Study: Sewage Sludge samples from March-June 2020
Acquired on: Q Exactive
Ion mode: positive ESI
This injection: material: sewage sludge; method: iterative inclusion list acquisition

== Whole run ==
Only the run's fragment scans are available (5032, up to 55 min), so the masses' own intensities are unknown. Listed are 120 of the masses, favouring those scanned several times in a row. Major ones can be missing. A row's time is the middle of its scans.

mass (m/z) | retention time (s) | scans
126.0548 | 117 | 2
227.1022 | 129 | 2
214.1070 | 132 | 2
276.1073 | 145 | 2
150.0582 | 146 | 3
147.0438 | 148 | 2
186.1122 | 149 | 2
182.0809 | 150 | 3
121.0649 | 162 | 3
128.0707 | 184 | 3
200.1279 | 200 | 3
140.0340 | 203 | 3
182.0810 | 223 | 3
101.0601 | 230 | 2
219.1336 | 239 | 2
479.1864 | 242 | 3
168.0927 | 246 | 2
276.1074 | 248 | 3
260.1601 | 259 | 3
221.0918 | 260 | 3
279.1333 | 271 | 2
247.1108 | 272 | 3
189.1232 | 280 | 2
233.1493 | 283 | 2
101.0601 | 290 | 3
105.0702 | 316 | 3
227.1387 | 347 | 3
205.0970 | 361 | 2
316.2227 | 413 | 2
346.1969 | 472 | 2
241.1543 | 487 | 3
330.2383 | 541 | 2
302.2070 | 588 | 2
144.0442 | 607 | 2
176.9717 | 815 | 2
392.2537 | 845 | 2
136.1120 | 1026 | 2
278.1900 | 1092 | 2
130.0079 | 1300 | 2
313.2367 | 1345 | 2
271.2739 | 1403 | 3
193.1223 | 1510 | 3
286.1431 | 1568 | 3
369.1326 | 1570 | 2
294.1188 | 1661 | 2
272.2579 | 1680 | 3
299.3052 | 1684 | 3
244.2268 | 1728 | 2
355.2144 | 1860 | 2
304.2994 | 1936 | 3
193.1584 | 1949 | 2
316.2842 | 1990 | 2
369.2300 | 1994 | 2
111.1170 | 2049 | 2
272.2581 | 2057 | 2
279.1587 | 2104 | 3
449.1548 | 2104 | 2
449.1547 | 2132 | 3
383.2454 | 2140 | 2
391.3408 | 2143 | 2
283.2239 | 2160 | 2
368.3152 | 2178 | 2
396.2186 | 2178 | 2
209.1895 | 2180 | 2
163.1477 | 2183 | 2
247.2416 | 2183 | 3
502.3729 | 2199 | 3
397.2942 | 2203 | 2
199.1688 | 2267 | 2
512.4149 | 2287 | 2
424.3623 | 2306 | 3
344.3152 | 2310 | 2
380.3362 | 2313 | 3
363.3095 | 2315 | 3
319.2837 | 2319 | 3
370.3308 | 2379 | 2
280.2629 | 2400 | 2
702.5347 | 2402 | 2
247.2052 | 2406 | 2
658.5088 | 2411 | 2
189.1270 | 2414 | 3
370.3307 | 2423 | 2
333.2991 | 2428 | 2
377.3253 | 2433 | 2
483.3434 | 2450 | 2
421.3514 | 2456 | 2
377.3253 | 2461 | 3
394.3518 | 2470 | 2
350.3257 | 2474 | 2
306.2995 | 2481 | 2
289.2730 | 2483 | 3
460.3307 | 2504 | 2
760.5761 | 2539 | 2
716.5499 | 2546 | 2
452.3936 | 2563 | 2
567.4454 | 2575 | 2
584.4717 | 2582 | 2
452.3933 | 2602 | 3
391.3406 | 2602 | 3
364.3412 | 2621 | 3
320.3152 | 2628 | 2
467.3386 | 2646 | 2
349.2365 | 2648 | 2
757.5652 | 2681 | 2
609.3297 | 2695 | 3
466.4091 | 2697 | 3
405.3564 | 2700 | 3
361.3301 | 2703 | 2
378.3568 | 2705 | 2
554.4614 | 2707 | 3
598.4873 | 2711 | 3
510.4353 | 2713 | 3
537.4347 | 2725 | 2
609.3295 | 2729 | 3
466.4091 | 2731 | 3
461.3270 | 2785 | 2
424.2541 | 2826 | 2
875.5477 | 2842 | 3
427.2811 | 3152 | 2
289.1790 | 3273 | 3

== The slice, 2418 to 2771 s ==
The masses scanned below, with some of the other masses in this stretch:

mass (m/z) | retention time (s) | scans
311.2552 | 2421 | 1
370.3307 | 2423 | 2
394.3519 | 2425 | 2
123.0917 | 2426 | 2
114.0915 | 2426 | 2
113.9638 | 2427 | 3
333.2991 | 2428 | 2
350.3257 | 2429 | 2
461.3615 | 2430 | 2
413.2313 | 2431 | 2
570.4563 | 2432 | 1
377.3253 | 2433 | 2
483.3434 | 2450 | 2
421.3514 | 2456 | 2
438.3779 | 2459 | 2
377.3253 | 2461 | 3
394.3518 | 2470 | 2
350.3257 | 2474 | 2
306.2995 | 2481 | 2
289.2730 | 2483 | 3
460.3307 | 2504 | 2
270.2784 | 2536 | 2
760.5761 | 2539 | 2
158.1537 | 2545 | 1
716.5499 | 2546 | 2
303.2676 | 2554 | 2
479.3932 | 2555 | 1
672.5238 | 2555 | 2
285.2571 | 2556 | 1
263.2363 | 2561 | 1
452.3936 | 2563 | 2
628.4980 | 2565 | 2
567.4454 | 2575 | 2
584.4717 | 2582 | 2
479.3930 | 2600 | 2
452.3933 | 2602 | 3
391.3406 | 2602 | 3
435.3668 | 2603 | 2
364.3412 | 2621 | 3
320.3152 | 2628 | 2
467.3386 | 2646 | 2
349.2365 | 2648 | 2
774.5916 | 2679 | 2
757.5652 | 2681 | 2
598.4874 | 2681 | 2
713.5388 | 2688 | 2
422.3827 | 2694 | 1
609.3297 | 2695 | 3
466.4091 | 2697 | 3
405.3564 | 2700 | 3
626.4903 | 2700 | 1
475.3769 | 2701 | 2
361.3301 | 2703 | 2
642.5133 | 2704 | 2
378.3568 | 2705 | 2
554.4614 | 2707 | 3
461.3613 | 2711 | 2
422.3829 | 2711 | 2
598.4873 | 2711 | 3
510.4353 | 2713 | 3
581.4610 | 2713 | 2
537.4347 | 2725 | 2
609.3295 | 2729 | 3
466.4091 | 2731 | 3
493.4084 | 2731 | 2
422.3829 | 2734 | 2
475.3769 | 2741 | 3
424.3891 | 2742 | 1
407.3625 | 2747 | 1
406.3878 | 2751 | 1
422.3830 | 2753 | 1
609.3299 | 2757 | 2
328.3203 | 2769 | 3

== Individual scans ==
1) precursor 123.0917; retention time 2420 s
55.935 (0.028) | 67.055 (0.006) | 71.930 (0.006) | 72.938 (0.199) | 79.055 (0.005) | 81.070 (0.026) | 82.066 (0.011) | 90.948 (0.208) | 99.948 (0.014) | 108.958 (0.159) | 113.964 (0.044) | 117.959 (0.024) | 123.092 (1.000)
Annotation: Tentative composition C7H11N2+. The call may need more than this one scan.

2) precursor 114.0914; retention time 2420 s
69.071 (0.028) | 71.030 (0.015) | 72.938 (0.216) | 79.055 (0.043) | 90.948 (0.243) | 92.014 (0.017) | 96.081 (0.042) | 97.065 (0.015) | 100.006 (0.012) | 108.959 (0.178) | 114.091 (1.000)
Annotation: Tentative composition C6H12NO+.

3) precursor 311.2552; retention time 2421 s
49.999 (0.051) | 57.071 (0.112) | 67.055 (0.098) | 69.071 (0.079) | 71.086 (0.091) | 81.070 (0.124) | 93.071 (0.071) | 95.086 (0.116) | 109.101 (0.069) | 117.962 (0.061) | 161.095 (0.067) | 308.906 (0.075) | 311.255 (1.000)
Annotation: C17H36NaO3+; most likely C17H36O3 as [M+Na]+. No structure assigned. This ion alone may not settle the call. Estimated probability 0.89.
Assigned peaks: 311.255 precursor; 109.101 C8H13+; 95.086 C7H11+; 93.071 C7H9+; 81.070 C6H9+; 71.086 C5H11+; 69.071 C5H9+; 67.055 C5H7+; 57.071 C4H9+

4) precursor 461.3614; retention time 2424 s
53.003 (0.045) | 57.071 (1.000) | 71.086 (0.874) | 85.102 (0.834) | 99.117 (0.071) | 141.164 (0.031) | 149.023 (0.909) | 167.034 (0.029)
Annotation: [M+H]+ of C29H48O4; a weak lead is CC(C)CCCCCCCCOC(=O)c1ccccc1C(=O)OCCCCCCCC(C)C or something close to it. Estimated probability 0.51.
Structure candidates for C29H48O4 [M+H]+, most likely first: CC(C)CCCCCCCCOC(=O)c1ccccc1C(=O)OCCCCCCCC(C)C, p=16%; 1-O-decyl 2-O-undecyl benzene-1,2-dicarboxylate, CCCCCCCCCCCOC(=O)c1ccccc1C(=O)OCCCCCCCCCC, p=8%; CC(C)CCCCCCCCCCOC(=O)c1ccccc1C(=O)OCCCCCC(C)C, p=5%; 1-O-decyl 2-O-(9-methyldecyl) benzene-1,2-dicarboxylate, CCCCCCCCCCOC(=O)c1ccccc1C(=O)OCCCCCCCCC(C)C, p=4%; 2-O-(8-methylnonyl) 1-O-undecyl benzene-1,2-dicarboxylate, CCCCCCCCCCCOC(=O)c1ccccc1C(=O)OCCCCCCCC(C)C, p=3%; none of these, p=64%
Assigned peaks: 149.023 C8H5O3+; 99.117 C7H15+; 85.102 C6H13+; 71.086 C5H11+; 57.071 C4H9+; 53.003 C3HO+

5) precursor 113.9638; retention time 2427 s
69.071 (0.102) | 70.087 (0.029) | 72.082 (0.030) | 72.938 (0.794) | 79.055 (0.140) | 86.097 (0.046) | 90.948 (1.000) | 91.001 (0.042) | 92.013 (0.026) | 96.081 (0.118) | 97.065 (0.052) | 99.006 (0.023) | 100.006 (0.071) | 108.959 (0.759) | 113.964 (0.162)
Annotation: Likely iron adduct ion: FeC2H4NO+. Estimated probability 0.97.

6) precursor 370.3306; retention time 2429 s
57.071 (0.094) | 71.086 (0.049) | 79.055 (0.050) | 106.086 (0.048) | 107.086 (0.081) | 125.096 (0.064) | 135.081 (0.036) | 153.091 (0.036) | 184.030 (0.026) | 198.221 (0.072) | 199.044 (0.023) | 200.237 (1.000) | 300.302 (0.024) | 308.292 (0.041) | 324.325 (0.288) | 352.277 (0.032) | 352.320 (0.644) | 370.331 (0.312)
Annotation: C22H44NO3+; most likely C22H43NO3 as [M+H]+. No structure assigned. Estimated probability 0.97. Class: Fatty Acyls.
Structure candidates for C22H43NO3 [M+H]+, most likely first: CCCCCCCCCCCCCNC(=O)CCCCCCCC(=O)O (in silico), p=10%; CC(C)CCCCCCCCCCNC(=O)CCCCCCCC(=O)O (in silico), p=3%; none of these, p=87%
Assigned peaks: 370.331 precursor; 200.237 C13H30N+ loss of C9H14O3; 198.221 C13H28N+ loss of C9H16O3; 125.096 C8H13O+; 107.086 C8H11+; 106.086 C4H12NO2+; 79.055 C6H7+; 71.086 C5H11+; 57.071 C4H9+

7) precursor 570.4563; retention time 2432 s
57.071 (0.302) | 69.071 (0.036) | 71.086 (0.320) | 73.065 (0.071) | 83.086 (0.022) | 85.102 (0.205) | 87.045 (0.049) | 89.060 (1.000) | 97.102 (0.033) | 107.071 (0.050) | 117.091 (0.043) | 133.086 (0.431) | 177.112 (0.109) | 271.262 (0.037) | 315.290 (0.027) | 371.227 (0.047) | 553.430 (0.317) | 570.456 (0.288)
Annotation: [M+NH4]+ of C29H60O9; a weak lead is CCCCCCCCCCCCCOCCOCCOCCOCCOCCOCCOCCOCCO or something close to it. Estimated probability 0.53. Class: Organooxygen compounds.
Assigned peaks: 570.456 precursor; 177.112 C8H17O4+; 133.086 C6H13O3+; 117.091 C6H13O2+; 107.071 C4H11O3+; 89.060 C4H9O2+; 87.045 C4H7O2+; 85.102 C6H13+; 73.065 C4H9O+; 71.086 C5H11+; 57.071 C4H9+

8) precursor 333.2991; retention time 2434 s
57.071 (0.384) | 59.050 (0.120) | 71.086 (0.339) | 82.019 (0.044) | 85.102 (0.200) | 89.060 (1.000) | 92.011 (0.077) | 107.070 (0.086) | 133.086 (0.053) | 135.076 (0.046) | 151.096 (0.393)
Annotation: [M+H]+ of C19H40O4; a weak lead is 2-[2-(2-tridecoxyethoxy)ethoxy]ethanol, CCCCCCCCCCCCCOCCOCCOCCO or something close to it. Estimated probability 0.64.
Assigned peaks: 151.096 C6H15O4+ loss of C13H26; 107.070 C4H11O3+; 85.102 C6H13+; 71.086 C5H11+; 59.050 C3H7O+; 57.071 C4H9+

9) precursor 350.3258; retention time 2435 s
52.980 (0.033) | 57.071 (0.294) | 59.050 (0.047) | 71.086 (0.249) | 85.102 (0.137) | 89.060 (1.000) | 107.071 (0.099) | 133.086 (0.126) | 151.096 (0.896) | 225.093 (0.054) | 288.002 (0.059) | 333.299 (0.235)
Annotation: Elutes with scan 8, and the two masses fit one molecule, C19H40O4, as [M+H]+ there and [M+NH4]+ here. [M+NH4]+ of C19H40O4; a weak lead is 2-[2-(2-tridecoxyethoxy)ethoxy]ethanol, CCCCCCCCCCCCCOCCOCCOCCO or something close to it. Estimated probability 0.58. Class: Organooxygen compounds.
Assigned peaks: 151.096 C6H15O4+ loss of C13H29N; 107.071 C4H11O3+; 85.102 C6H13+; 71.086 C5H11+; 59.050 C3H7O+; 57.071 C4H9+

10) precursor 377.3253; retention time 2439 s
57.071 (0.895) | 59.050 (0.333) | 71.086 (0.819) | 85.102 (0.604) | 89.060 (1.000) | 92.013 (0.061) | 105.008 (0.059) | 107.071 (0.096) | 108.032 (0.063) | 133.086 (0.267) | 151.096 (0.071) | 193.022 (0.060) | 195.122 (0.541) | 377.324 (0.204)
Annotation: [M+H]+ of C21H44O5; a weak lead is 2-[2-[2-(2-tridecoxyethoxy)ethoxy]ethoxy]ethanol, CCCCCCCCCCCCCOCCOCCOCCOCCO or something close to it. Estimated probability 0.57. Class: Organooxygen compounds.
Assigned peaks: 377.324 precursor; 195.122 C8H19O5+ loss of C13H26; 151.096 C6H15O4+; 107.071 C4H11O3+; 85.102 C6H13+; 71.086 C5H11+; 59.050 C3H7O+; 57.071 C4H9+

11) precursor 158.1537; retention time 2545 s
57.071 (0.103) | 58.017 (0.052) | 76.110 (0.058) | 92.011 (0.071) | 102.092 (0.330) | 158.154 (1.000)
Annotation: C9H20NO+; most likely C9H19NO as [M+H]+. No structure assigned. Estimated probability 0.93.
Assigned peaks: 158.154 precursor; 102.092 C5H12NO+ loss of C4H8; 57.071 C4H9+ loss of C5H11NO

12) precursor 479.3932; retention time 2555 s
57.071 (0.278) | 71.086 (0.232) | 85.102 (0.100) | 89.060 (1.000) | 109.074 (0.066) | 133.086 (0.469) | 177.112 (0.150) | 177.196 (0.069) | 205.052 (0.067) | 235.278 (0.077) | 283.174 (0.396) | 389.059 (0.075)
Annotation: C26H55O7+; most likely C26H54O7 as [M+H]+. No structure assigned. Estimated probability 0.95.
Structure candidates for C26H54O7 [M+H]+, most likely first: 3,6,9,12,15,18-Hexaoxadotriacontan-1-ol, CCCCCCCCCCCCCCOCCOCCOCCOCCOCCOCCO, p=29%; CCCCCCCCCCCCC(C)OCCOCCOCCOCCOCCOCCO (in silico), p=5%; none of these, p=66%
Assigned peaks: 85.102 C6H13+; 71.086 C5H11+; 57.071 C4H9+

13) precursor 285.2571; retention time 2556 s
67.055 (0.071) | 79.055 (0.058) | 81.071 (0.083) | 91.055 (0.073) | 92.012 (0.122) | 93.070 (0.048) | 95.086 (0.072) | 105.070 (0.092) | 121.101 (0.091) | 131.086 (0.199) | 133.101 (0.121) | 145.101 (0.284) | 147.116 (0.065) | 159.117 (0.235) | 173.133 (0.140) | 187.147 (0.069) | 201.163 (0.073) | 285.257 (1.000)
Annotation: The ion is C21H33+. Estimated probability 0.99.
Assigned peaks: 285.257 precursor; 201.163 C15H21+ loss of C6H12; 173.133 C13H17+ loss of C8H16; 159.117 C12H15+ loss of C9H18; 147.116 C11H15+ loss of C10H18; 145.101 C11H13+ loss of C10H20; 133.101 C10H13+ loss of C11H20; 131.086 C10H11+ loss of C11H22; 121.101 C9H13+ loss of C12H20; 105.070 C8H9+ loss of C13H24; 95.086 C7H11+ loss of C14H22; 93.070 C7H9+ loss of C14H24; 91.055 C7H7+ loss of C14H26; 81.071 C6H9+; 79.055 C6H7+; 67.055 C5H7+

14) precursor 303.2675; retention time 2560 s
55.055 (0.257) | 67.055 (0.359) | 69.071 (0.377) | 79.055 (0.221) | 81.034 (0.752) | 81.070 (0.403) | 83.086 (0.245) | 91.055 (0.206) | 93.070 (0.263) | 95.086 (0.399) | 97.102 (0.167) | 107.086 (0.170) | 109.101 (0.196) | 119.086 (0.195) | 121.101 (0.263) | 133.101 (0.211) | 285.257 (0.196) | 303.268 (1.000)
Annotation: The ion is C21H35O+. Estimated probability 1.00.
Assigned peaks: 303.268 precursor; 133.101 C10H13+ loss of C11H22O; 121.101 C9H13+ loss of C12H22O; 119.086 C9H11+ loss of C12H24O; 109.101 C8H13+ loss of C13H22O; 107.086 C8H11+ loss of C13H24O; 97.102 C7H13+; 95.086 C7H11+; 93.070 C7H9+; 91.055 C7H7+; 83.086 C6H11+; 81.070 C6H9+; 81.034 C5H5O+; 79.055 C6H7+; 69.071 C5H9+; 67.055 C5H7+; 55.055 C4H7+

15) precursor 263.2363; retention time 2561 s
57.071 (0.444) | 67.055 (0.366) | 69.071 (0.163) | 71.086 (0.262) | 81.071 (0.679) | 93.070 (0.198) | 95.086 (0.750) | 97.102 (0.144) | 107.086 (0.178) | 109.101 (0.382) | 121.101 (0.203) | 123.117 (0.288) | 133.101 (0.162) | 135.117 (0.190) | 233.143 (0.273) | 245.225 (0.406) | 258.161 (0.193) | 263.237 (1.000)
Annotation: The ion is C18H31O+. Estimated probability 1.00.
Assigned peaks: 263.237 precursor; 135.117 C10H15+ loss of C8H16O; 133.101 C10H13+ loss of C8H18O; 123.117 C9H15+ loss of C9H16O; 121.101 C9H13+ loss of C9H18O; 109.101 C8H13+ loss of C10H18O; 107.086 C8H11+ loss of C10H20O; 97.102 C7H13+ loss of C11H18O; 95.086 C7H11+ loss of C11H20O; 93.070 C7H9+ loss of C11H22O; 81.071 C6H9+ loss of C12H22O; 71.086 C5H11+ loss of C13H20O; 69.071 C5H9+ loss of C13H22O; 67.055 C5H7+ loss of C13H24O; 57.071 C4H9+

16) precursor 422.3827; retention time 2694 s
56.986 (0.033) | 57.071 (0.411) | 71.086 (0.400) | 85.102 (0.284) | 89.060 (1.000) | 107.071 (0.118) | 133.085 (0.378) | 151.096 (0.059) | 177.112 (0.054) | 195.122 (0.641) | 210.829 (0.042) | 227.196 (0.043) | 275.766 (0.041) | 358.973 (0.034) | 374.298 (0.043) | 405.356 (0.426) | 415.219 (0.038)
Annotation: [M+NH4]+ of C23H48O5; probably 2-[2-[2-(2-pentadecoxyethoxy)ethoxy]ethoxy]ethanol, CCCCCCCCCCCCCCCOCCOCCOCCOCCO or a near isomer. Estimated probability 0.71. Class: Organooxygen compounds.
Assigned peaks: 195.122 C8H19O5+; 107.071 C4H11O3+; 85.102 C6H13+; 71.086 C5H11+; 57.071 C4H9+

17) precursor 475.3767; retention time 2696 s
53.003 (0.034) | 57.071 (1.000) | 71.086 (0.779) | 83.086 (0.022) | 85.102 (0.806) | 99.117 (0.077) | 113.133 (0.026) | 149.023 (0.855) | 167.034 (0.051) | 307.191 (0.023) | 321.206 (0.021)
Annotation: C30H51O4+; most likely C30H50O4 as [M+H]+. No structure assigned. Estimated probability 0.88.
Structure candidates for C30H50O4 [M+H]+, most likely first: bis(9-methyldecyl) benzene-1,2-dicarboxylate, CC(C)CCCCCCCCOC(=O)c1ccccc1C(=O)OCCCCCCCCC(C)C, p=15%; Diundecyl phthalate, CCCCCCCCCCCOC(=O)c1ccccc1C(=O)OCCCCCCCCCCC, p=7%; bis(3,7,7-trimethyloctyl) benzene-1,2-dicarboxylate, CC(CCCC(C)(C)C)CCOC(=O)c1ccccc1C(=O)OCCC(C)CCCC(C)(C)C, p=5%; none of these, p=73%
Assigned peaks: 167.034 C8H7O4+; 149.023 C8H5O3+; 99.117 C7H15+; 85.102 C6H13+; 71.086 C5H11+; 57.071 C4H9+

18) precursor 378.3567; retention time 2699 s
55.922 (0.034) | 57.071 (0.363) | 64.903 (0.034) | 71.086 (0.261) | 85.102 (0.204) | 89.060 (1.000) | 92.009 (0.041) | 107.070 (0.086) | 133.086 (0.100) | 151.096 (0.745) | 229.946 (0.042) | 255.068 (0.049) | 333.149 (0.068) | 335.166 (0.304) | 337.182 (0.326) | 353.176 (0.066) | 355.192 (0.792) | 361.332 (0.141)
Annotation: [M+NH4]+ of C21H44O4; a weak lead is 2-[2-(2-pentadecoxyethoxy)ethoxy]ethanol, CCCCCCCCCCCCCCCOCCOCCOCCO or something close to it. Estimated probability 0.55.
Assigned peaks: 361.332 C21H45O4+ loss of NH3; 151.096 C6H15O4+; 107.070 C4H11O3+; 85.102 C6H13+; 71.086 C5H11+; 57.071 C4H9+

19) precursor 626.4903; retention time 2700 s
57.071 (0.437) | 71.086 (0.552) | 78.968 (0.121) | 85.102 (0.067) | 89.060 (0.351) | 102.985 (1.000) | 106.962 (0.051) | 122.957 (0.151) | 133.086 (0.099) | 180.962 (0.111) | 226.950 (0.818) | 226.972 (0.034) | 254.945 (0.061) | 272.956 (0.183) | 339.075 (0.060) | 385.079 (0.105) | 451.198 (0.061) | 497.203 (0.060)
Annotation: The ion is C33H69O10+. What was isolated is the M+1 isotope of that ion.

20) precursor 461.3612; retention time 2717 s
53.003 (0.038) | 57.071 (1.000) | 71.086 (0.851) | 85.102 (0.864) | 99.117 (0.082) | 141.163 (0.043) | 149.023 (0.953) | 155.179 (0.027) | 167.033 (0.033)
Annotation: [M+H]+ of C29H48O4; a weak lead is CC(C)CCCCCCCCOC(=O)c1ccccc1C(=O)OCCCCCCCC(C)C or something close to it. Estimated probability 0.51.
Structure candidates for C29H48O4 [M+H]+, most likely first: CC(C)CCCCCCCCOC(=O)c1ccccc1C(=O)OCCCCCCCC(C)C, p=16%; 1-O-decyl 2-O-undecyl benzene-1,2-dicarboxylate, CCCCCCCCCCCOC(=O)c1ccccc1C(=O)OCCCCCCCCCC, p=8%; CC(C)CCCCCCCCCCOC(=O)c1ccccc1C(=O)OCCCCCC(C)C, p=5%; 1-O-decyl 2-O-(9-methyldecyl) benzene-1,2-dicarboxylate, CCCCCCCCCCOC(=O)c1ccccc1C(=O)OCCCCCCCCC(C)C, p=4%; 2-O-(8-methylnonyl) 1-O-undecyl benzene-1,2-dicarboxylate, CCCCCCCCCCCOC(=O)c1ccccc1C(=O)OCCCCCCCC(C)C, p=3%; none of these, p=64%
Assigned peaks: 149.023 C8H5O3+; 141.163 C10H21+; 99.117 C7H15+; 85.102 C6H13+; 71.086 C5H11+; 57.071 C4H9+

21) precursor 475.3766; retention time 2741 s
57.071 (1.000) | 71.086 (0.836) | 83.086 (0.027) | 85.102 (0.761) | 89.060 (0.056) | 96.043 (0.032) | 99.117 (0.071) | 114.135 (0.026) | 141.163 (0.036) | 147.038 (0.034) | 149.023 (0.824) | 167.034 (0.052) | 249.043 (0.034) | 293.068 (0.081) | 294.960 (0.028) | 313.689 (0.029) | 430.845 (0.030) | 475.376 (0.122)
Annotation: C30H51O4+; most likely C30H50O4 as [M+H]+. No structure assigned. Estimated probability 0.87.
Structure candidates for C30H50O4 [M+H]+, most likely first: bis(9-methyldecyl) benzene-1,2-dicarboxylate, CC(C)CCCCCCCCOC(=O)c1ccccc1C(=O)OCCCCCCCCC(C)C, p=15%; Diundecyl phthalate, CCCCCCCCCCCOC(=O)c1ccccc1C(=O)OCCCCCCCCCCC, p=7%; bis(3,7,7-trimethyloctyl) benzene-1,2-dicarboxylate, CC(CCCC(C)(C)C)CCOC(=O)c1ccccc1C(=O)OCCC(C)CCCC(C)(C)C, p=5%; none of these, p=73%
Assigned peaks: 475.376 precursor; 167.034 C8H7O4+; 149.023 C8H5O3+; 99.117 C7H15+; 85.102 C6H13+; 71.086 C5H11+; 57.071 C4H9+

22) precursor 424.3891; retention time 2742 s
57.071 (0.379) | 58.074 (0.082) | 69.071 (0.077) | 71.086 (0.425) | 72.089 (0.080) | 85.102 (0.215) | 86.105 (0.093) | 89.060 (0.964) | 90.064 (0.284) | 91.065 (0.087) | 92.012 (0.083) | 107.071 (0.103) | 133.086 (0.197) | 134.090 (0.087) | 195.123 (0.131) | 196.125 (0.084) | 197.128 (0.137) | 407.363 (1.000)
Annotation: Tentative composition C25H50N3O2+. Estimated probability 0.76.
Assigned peaks: 407.363 C25H47N2O2+ loss of NH3; 197.128 C10H17N2O2+; 85.102 C6H13+; 71.086 C5H11+; 69.071 C5H9+; 57.071 C4H9+

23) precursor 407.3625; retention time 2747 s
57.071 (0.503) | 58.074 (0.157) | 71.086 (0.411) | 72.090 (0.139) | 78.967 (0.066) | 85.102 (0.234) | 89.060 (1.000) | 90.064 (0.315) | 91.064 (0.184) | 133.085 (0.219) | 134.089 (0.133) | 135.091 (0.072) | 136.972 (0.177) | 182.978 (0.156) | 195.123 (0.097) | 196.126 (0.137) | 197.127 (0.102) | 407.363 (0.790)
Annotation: Small ions: 89.060 C4H9O2+, 85.102 C6H13+. Often a marker: 89.060 (polyethylene glycol unit); isomers are possible.

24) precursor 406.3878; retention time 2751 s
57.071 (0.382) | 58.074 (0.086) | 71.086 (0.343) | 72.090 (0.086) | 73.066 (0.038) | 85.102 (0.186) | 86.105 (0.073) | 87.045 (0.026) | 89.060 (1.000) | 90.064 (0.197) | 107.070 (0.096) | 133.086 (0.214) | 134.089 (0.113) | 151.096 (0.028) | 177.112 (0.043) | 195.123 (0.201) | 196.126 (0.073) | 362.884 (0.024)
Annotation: [M+NH4]+ of C23H48O4; a weak lead is 2-[2-(2-heptadecoxyethoxy)ethoxy]ethanol, CCCCCCCCCCCCCCCCCOCCOCCOCCO or something close to it. Estimated probability 0.68.
Assigned peaks: 107.070 C4H11O3+; 85.102 C6H13+; 71.086 C5H11+; 57.071 C4H9+

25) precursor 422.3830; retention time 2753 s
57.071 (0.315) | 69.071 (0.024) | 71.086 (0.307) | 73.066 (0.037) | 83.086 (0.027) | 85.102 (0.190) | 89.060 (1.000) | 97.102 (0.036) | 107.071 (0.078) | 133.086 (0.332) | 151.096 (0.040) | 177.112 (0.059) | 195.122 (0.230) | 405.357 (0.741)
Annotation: [M+NH4]+ of C23H48O5; probably 2-[2-[2-(2-pentadecoxyethoxy)ethoxy]ethoxy]ethanol, CCCCCCCCCCCCCCCOCCOCCOCCOCCO or a near isomer. Estimated probability 0.71.
Assigned peaks: 195.122 C8H19O5+; 107.071 C4H11O3+; 85.102 C6H13+; 71.086 C5H11+; 57.071 C4H9+

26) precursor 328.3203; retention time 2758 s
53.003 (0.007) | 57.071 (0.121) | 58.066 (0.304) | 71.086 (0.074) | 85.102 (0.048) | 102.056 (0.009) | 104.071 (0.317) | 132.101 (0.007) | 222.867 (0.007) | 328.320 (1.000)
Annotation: [M+H]+ of C20H41NO2; probably carboxymethyl-hexadecyl-dimethylazanium, CCCCCCCCCCCCCCCC[N+](C)(C)CC(=O)[O-] or a near isomer. Estimated probability 0.81.
Assigned peaks: 328.320 precursor; 104.071 C4H10NO2+; 85.102 C6H13+; 71.086 C5H11+; 58.066 C3H8N+; 57.071 C4H9+

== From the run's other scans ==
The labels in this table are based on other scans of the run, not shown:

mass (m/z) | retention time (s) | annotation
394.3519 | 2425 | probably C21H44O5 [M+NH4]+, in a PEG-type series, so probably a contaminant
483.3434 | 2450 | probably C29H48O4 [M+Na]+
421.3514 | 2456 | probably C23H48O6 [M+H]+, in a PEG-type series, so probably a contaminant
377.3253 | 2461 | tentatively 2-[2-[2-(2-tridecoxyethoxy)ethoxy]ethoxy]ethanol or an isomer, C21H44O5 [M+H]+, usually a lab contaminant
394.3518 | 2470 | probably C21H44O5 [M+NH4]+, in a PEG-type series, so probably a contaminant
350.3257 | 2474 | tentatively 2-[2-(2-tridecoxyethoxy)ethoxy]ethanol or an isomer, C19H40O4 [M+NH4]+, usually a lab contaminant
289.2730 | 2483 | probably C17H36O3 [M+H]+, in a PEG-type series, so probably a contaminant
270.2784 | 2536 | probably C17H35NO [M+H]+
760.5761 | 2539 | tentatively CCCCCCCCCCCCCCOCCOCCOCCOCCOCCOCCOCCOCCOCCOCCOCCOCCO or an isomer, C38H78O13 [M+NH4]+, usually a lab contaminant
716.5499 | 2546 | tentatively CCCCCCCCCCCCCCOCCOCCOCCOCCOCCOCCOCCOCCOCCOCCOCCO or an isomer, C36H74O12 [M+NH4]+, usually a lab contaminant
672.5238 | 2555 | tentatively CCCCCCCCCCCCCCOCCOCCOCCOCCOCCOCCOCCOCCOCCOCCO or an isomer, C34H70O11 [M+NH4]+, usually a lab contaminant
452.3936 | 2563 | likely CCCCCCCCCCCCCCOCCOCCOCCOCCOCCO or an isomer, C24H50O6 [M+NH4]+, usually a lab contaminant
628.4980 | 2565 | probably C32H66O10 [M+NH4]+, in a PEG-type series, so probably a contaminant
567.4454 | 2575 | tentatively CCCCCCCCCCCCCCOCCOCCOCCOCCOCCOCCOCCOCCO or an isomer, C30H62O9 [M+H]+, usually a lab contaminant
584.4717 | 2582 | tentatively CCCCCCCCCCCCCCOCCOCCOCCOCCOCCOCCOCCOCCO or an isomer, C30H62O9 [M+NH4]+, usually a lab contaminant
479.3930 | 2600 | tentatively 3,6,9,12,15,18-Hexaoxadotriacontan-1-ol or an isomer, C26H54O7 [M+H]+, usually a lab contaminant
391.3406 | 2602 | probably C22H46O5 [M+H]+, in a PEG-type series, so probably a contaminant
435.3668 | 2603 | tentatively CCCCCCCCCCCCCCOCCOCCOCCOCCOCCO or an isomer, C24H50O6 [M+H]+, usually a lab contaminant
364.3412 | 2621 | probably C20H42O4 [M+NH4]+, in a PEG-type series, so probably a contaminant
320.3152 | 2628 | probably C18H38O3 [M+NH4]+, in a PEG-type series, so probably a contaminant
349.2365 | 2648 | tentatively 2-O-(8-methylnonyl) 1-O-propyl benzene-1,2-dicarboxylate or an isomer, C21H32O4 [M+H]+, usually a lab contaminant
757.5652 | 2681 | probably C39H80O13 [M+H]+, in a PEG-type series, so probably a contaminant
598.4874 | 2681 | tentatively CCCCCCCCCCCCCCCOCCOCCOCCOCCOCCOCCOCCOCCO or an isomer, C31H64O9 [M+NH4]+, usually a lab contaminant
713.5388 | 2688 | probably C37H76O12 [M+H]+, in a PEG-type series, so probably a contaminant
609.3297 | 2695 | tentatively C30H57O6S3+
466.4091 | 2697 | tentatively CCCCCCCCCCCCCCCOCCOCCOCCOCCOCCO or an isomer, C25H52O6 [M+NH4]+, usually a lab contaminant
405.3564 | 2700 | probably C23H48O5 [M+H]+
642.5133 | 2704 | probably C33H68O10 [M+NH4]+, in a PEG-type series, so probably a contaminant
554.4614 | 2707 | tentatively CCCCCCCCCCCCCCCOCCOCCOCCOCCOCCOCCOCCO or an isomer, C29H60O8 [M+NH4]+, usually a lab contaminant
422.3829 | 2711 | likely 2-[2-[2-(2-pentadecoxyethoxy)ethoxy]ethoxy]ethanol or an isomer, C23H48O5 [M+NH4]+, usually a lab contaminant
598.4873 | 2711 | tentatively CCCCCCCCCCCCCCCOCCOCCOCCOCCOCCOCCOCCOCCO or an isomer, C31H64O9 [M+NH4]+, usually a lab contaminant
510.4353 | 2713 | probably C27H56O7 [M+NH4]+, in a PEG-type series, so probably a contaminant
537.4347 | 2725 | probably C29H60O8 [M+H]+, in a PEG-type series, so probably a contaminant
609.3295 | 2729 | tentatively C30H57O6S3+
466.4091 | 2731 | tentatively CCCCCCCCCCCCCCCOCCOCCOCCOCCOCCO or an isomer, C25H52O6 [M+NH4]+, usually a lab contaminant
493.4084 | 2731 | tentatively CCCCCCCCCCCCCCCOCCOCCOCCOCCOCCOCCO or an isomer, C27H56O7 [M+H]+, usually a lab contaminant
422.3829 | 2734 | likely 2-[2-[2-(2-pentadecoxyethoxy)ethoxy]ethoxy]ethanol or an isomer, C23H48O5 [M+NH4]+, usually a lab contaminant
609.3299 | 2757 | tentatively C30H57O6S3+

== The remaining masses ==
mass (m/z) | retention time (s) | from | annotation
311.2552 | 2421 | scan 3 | probably C17H36O3 [M+Na]+
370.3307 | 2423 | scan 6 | probably C22H43NO3 [M+H]+
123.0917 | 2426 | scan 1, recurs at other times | tentatively C7H11N2+ (perhaps background, or a peak's tail)
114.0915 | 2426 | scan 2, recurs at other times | tentatively C6H12NO+ (perhaps background, or a peak's tail)
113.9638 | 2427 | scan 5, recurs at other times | probably an iron adduct ion (perhaps background, or a peak's tail)
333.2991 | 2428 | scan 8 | tentatively 2-[2-(2-tridecoxyethoxy)ethoxy]ethanol or an isomer, C19H40O4 [M+H]+, usually a lab contaminant
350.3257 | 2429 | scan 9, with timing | probably [M+NH4]+ of the molecule that gives 333.2991 (tentatively 2-[2-(2-tridecoxyethoxy)ethoxy]ethanol or an isomer), usually a lab contaminant
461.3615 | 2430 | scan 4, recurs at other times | tentatively CC(C)CCCCCCCCOC(=O)c1ccccc1C(=O)OCCCCCCCC(C)C or an isomer, C29H48O4 [M+H]+, usually a lab contaminant (perhaps background, or a peak's tail)
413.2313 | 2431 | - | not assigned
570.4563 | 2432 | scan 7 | tentatively CCCCCCCCCCCCCOCCOCCOCCOCCOCCOCCOCCOCCO or an isomer, C29H60O9 [M+NH4]+, usually a lab contaminant
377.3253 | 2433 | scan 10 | tentatively 2-[2-[2-(2-tridecoxyethoxy)ethoxy]ethoxy]ethanol or an isomer, C21H44O5 [M+H]+, usually a lab contaminant
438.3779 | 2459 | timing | probably [M+NH4]+ of the molecule that gives 421.3514 (C23H48O6), in a PEG-type series, so probably a contaminant
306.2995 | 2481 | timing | probably [M+NH4]+ of the molecule that gives 289.2730 (C17H36O3), in a PEG-type series, so probably a contaminant
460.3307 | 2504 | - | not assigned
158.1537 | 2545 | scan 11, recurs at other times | probably C9H19NO [M+H]+ (perhaps background, or a peak's tail)
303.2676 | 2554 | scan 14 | C21H35O+
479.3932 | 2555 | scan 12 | probably C26H54O7 [M+H]+, in a PEG-type series, so probably a contaminant
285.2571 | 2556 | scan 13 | C21H33+
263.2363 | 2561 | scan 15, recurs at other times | C18H31O+ (perhaps background, or a peak's tail)
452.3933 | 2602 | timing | probably [M+NH4]+ of the molecule that gives 435.3668 (tentatively CCCCCCCCCCCCCCOCCOCCOCCOCCOCCO or an isomer), usually a lab contaminant
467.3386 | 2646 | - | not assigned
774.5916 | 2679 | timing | probably [M+NH4]+ of the molecule that gives 757.5652 (C39H80O13), in a PEG-type series, so probably a contaminant
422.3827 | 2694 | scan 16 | likely 2-[2-[2-(2-pentadecoxyethoxy)ethoxy]ethoxy]ethanol or an isomer, C23H48O5 [M+NH4]+, usually a lab contaminant
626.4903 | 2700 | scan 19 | perhaps an isotope peak of C33H69O10+
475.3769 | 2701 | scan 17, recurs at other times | probably C30H50O4 [M+H]+ (perhaps background, or a peak's tail)
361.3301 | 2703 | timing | probably [M+H]+ of the molecule that gives 378.3568 (tentatively 2-[2-(2-pentadecoxyethoxy)ethoxy]ethanol or an isomer), usually a lab contaminant
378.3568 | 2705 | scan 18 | tentatively 2-[2-(2-pentadecoxyethoxy)ethoxy]ethanol or an isomer, C21H44O4 [M+NH4]+, usually a lab contaminant
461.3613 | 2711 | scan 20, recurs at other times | tentatively CC(C)CCCCCCCCOC(=O)c1ccccc1C(=O)OCCCCCCCC(C)C or an isomer, C29H48O4 [M+H]+, usually a lab contaminant (perhaps background, or a peak's tail)
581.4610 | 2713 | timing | probably [M+H]+ of the molecule that gives 598.4873 (tentatively CCCCCCCCCCCCCCCOCCOCCOCCOCCOCCOCCOCCOCCO or an isomer), usually a lab contaminant
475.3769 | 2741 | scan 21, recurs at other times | probably C30H50O4 [M+H]+ (perhaps background, or a peak's tail)
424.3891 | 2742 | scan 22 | tentatively C25H50N3O2+
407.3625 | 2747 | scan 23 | not assigned
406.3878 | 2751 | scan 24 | tentatively 2-[2-(2-heptadecoxyethoxy)ethoxy]ethanol or an isomer, C23H48O4 [M+NH4]+, usually a lab contaminant
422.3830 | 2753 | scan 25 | likely 2-[2-[2-(2-pentadecoxyethoxy)ethoxy]ethoxy]ethanol or an isomer, C23H48O5 [M+NH4]+, usually a lab contaminant
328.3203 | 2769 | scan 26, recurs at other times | likely carboxymethyl-hexadecyl-dimethylazanium or an isomer, C20H41NO2 [M+H]+, usually a lab contaminant (perhaps background, or a peak's tail)

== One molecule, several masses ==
- At 2428 s, 2 masses probably come from one molecule, tentatively 2-[2-(2-tridecoxyethoxy)ethoxy]ethanol or an isomer (C19H40O4), usually a lab contaminant: 333.2991 [M+H]+ and 350.3257 [M+NH4]+.
- At 2456 s, 2 masses probably come from one molecule, C23H48O6, in a PEG-type series, so probably a contaminant: 421.3514 [M+H]+ and 438.3779 [M+NH4]+.
- At 2483 s, 2 masses probably come from one molecule, C17H36O3, in a PEG-type series, so probably a contaminant: 289.2730 [M+H]+ and 306.2995 [M+NH4]+.
- At 2603 s, 2 masses probably come from one molecule, tentatively CCCCCCCCCCCCCCOCCOCCOCCOCCOCCO or an isomer (C24H50O6), usually a lab contaminant: 435.3668 [M+H]+ and 452.3933 [M+NH4]+.
- At 2681 s, 2 masses probably come from one molecule, C39H80O13, in a PEG-type series, so probably a contaminant: 757.5652 [M+H]+ and 774.5916 [M+NH4]+.
- At 2705 s, 2 masses probably come from one molecule, tentatively 2-[2-(2-pentadecoxyethoxy)ethoxy]ethanol or an isomer (C21H44O4), usually a lab contaminant: 378.3568 [M+NH4]+ and 361.3301 [M+H]+.
- At 2711 s, 2 masses probably come from one molecule, tentatively CCCCCCCCCCCCCCCOCCOCCOCCOCCOCCOCCOCCOCCO or an isomer (C31H64O9), usually a lab contaminant: 598.4873 [M+NH4]+ and 581.4610 [M+H]+.